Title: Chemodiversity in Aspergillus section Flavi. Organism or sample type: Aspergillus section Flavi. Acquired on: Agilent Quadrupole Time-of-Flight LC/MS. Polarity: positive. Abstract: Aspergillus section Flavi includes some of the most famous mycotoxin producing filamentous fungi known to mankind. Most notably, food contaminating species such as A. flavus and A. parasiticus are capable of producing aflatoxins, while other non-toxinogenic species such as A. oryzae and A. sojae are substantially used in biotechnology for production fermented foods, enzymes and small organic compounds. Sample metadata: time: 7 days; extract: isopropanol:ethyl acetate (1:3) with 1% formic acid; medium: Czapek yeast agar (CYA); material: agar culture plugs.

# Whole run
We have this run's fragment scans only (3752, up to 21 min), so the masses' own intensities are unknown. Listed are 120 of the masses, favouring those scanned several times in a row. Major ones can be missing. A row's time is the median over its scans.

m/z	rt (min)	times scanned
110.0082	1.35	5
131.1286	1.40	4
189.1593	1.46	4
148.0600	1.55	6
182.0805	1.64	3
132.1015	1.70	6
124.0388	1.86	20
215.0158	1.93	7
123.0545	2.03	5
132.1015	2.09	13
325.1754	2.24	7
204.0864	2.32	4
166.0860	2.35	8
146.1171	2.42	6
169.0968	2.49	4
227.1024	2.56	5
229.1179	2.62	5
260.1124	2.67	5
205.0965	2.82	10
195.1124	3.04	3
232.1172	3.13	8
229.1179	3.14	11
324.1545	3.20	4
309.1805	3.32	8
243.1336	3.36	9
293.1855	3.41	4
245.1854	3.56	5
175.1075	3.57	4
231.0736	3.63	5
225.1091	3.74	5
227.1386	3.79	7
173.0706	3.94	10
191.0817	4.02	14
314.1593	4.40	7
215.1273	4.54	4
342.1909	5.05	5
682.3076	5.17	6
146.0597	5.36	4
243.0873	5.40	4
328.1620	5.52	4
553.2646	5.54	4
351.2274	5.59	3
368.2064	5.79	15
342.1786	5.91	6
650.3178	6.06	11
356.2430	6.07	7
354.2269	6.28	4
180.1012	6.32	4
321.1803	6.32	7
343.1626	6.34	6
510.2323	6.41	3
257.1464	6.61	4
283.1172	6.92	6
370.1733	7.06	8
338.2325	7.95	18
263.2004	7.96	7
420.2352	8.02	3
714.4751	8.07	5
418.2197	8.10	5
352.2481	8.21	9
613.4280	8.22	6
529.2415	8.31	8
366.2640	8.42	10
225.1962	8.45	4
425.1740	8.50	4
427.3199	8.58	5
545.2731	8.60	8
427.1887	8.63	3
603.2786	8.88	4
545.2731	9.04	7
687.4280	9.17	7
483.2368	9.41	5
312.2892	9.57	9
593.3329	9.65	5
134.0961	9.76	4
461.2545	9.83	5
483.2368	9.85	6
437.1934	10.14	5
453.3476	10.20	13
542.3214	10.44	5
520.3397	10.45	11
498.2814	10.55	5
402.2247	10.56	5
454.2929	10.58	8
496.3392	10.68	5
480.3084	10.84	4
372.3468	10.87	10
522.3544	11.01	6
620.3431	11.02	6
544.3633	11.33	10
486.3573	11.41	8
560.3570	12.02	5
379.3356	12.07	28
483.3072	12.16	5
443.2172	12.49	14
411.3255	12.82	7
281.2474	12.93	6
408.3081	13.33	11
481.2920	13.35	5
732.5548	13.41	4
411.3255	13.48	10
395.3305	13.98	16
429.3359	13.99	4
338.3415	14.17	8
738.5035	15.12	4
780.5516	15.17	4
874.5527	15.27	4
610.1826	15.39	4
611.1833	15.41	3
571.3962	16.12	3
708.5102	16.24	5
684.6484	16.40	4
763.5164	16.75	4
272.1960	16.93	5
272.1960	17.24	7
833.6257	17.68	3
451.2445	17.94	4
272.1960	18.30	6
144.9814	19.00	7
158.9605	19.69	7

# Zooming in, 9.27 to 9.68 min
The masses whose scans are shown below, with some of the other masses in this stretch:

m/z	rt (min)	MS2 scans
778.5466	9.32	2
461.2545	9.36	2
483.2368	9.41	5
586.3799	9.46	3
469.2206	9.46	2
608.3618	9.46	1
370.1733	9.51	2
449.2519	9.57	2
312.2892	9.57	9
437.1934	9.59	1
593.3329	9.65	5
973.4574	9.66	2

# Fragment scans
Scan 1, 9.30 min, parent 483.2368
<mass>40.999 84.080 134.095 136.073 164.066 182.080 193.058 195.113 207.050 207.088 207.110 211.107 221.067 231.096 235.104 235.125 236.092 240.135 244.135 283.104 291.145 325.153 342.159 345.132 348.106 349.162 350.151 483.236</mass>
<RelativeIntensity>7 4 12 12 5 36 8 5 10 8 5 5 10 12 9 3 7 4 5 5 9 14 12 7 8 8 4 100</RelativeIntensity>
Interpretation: Best ion formula, uncertain: C27H32N4NaO3+. Another ion of the same compound would help confirm this. Estimated probability 0.67.

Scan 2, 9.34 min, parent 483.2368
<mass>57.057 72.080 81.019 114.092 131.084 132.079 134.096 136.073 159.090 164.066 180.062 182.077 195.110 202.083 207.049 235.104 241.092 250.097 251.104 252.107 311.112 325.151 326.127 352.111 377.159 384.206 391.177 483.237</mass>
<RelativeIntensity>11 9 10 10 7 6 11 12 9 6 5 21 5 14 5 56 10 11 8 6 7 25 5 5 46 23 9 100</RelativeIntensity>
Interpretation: [M+Na]+ of C27H32N4O3; a weak lead is Aspergillamide E, CC(=O)NC(C(=O)N(C)C(Cc1ccccc1)C(=O)NC=Cc1c[nH]c2ccccc12)C(C)C or something close to it. Another ion of the same compound would help confirm this. Estimated probability 0.50.

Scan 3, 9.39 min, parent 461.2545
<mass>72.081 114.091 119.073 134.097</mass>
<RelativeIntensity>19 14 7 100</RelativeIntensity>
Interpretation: Elutes with scan 2, and together they fit one molecule, C27H32N4O3, as [M+Na]+ there and [M+H]+ here. [M+H]+ of C27H32N4O3; a weak lead is Aspergillamide E, CC(=O)NC(C(=O)N(C)C(Cc1ccccc1)C(=O)NC=Cc1c[nH]c2ccccc12)C(C)C or something close to it. Estimated probability 0.57.

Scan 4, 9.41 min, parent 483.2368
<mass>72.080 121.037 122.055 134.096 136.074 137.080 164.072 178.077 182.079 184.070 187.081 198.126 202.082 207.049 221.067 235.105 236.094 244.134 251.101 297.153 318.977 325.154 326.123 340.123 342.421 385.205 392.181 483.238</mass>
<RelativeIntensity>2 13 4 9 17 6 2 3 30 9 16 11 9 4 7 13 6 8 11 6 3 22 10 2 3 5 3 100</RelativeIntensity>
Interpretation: Small ions: 134.096 C9H12N+, 72.080 C4H10N+. Formula: undetermined. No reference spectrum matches.

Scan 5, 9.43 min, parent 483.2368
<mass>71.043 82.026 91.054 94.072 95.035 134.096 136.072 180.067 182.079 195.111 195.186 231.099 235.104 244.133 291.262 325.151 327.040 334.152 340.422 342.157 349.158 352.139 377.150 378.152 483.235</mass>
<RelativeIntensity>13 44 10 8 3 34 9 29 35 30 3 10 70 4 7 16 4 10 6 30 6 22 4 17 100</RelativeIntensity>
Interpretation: Best ion formula, uncertain: C27H32N4NaO3+. Another ion of the same compound would help confirm this. Estimated probability 0.67.

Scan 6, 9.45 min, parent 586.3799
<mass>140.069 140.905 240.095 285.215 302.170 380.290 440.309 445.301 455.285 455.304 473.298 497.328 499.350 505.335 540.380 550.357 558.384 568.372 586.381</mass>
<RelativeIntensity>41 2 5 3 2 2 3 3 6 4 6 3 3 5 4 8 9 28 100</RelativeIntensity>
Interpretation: Neutral losses: CO to 558.384, 2 H2O to 550.357. Likely formula C28H51N5O8 ([M+H]+, ion C28H52N5O8+). Estimated probability 0.93. Class: Carboxylic acids and derivatives. This scan alone may not settle the call.

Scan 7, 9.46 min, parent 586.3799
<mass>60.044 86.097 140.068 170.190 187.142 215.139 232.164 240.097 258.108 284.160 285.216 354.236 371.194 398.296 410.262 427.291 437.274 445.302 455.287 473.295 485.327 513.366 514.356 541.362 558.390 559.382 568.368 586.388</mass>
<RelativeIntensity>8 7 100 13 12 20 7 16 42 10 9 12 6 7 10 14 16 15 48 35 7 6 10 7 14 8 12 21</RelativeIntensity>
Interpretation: Neutral losses: H2O to 568.368. Best ion formula, uncertain: C28H52N5O8+. Estimated probability 0.53.

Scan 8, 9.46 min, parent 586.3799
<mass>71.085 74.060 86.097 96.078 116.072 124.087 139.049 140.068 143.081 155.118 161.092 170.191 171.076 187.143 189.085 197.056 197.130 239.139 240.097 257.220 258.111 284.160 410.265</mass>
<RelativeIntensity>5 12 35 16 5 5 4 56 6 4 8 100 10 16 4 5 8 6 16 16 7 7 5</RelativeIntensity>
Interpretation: Likely formula C28H51N5O8 ([M+H]+, ion C28H52N5O8+). This scan alone may not settle the call. Estimated probability 0.82.

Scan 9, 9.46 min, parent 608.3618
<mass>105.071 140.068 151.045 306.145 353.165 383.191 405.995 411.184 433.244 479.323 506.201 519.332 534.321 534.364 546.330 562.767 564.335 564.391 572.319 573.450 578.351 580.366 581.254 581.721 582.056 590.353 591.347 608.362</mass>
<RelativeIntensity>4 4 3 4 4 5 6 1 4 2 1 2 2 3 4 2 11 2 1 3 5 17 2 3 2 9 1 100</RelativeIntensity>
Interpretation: Appears at about the same time as scan 6, and the two masses fit one molecule, C28H51N5O8, as [M+H]+ there and [M+Na]+ here. The ion is then C28H51N5NaO8+.

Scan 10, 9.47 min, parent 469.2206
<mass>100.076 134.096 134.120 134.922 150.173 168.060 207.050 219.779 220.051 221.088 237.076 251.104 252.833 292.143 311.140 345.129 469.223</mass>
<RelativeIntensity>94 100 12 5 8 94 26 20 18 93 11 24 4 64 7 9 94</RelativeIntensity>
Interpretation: Small ions: 134.096 C9H12N+, 100.076 C5H10NO+. Formula: undetermined. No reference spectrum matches.

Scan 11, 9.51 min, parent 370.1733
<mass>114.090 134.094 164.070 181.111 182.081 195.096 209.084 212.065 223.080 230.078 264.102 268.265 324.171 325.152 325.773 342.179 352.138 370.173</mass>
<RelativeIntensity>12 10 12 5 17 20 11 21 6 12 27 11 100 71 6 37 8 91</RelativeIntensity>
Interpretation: Neutral losses: CO to 342.179, CH3NO to 325.152. Tentative formulas, best first: C20H24N3O4+ 0.28. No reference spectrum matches.

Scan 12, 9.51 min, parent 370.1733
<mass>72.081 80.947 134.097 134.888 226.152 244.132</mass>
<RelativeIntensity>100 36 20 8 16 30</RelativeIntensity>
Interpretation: Small ions: 134.097 C9H12N+, 72.081 C4H10N+. Formula: undetermined. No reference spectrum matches.

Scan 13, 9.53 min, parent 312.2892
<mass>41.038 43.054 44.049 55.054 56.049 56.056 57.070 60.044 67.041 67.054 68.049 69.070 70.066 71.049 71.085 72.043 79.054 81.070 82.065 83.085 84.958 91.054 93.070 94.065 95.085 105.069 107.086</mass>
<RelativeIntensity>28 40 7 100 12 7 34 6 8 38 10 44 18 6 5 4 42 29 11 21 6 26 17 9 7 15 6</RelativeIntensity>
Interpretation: Likely formula C19H37NO2 ([M+H]+, ion C19H38NO2+). Estimated probability 0.92.

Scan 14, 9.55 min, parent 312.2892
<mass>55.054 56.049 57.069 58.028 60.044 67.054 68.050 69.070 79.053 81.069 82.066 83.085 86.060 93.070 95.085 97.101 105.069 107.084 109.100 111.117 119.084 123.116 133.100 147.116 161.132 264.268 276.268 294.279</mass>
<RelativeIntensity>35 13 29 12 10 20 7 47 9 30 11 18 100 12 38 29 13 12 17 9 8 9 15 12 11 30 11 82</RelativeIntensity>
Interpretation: Neutral losses: H2O to 294.279, 2 H2O to 276.268. A weak lead: SPB 19:2;O2, C19H37NO2, [M+H]+. Estimated probability 0.87.

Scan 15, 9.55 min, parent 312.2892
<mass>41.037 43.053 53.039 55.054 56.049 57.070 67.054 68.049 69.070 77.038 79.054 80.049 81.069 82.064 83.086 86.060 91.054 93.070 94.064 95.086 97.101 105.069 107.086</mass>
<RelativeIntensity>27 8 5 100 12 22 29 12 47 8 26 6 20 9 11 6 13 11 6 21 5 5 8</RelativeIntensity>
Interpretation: Likely formula C19H37NO2 ([M+H]+, ion C19H38NO2+). Estimated probability 0.93.

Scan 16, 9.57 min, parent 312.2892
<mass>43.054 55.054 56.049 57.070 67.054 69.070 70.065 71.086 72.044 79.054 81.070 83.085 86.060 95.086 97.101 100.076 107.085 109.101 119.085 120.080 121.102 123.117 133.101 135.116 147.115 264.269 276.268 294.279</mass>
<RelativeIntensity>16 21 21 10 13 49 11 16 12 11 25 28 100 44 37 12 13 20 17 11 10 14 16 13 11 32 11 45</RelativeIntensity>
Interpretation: Neutral losses: H2O to 294.279, 2 H2O to 276.268. A weak lead: SPB 19:2;O2, C19H37NO2, [M+H]+. Estimated probability 0.86.

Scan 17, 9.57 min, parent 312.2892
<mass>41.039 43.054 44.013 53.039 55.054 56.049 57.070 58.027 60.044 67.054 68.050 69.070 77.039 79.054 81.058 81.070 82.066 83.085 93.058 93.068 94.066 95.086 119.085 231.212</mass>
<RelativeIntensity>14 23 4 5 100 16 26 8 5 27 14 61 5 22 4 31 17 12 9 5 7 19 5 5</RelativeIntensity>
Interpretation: Likely formula C19H37NO2 ([M+H]+, ion C19H38NO2+). Estimated probability 0.92.

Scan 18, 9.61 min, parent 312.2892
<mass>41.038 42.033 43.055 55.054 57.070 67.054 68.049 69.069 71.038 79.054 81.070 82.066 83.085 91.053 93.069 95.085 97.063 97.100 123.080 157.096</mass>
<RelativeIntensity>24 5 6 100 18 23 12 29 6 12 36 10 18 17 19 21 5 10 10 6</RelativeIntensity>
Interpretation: Likely formula C19H37NO2 ([M+H]+, ion C19H38NO2+). Estimated probability 0.92.

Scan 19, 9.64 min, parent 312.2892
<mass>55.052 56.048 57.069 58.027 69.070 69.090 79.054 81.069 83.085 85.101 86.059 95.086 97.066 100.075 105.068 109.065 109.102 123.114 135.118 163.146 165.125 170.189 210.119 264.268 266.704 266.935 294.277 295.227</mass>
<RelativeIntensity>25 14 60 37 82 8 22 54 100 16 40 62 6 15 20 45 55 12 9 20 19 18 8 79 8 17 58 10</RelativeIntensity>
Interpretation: Likely formula C19H37NO2 ([M+H]+, ion C19H38NO2+). Estimated probability 0.82.

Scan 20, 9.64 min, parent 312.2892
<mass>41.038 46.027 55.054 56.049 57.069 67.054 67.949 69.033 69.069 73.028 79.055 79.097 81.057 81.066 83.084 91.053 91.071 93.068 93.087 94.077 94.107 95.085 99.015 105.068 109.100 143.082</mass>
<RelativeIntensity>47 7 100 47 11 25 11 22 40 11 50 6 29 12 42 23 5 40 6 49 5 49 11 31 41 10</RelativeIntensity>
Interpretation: Likely formula C19H37NO2 ([M+H]+, ion C19H38NO2+). Estimated probability 0.87.

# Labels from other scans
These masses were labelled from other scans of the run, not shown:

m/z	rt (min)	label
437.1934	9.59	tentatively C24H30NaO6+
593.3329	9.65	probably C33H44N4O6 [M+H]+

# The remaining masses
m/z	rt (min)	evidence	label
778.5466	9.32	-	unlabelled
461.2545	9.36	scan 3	tentatively Aspergillamide E or an isomer, C27H32N4O3 [M+H]+
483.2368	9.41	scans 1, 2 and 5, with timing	probably [M+Na]+ of the molecule that gives 461.2545 (tentatively Aspergillamide E or an isomer)
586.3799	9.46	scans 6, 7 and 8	probably C28H51N5O8 [M+H]+
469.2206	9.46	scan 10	unlabelled
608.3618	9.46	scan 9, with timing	probably [M+Na]+ of the molecule that gives 586.3799 (C28H51N5O8)
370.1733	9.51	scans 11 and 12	unlabelled
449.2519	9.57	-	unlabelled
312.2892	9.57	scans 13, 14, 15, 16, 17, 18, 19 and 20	tentatively SPB 19:2;O2, C19H37NO2 [M+H]+
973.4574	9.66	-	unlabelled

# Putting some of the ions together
- At 9.36 min, 2 masses probably come from one molecule, tentatively Aspergillamide E or an isomer (C27H32N4O3): 461.2545 [M+H]+ and 483.2368 [M+Na]+.
- At 9.46 min, 2 masses probably come from one molecule, C28H51N5O8: 586.3799 [M+H]+ and 608.3618 [M+Na]+.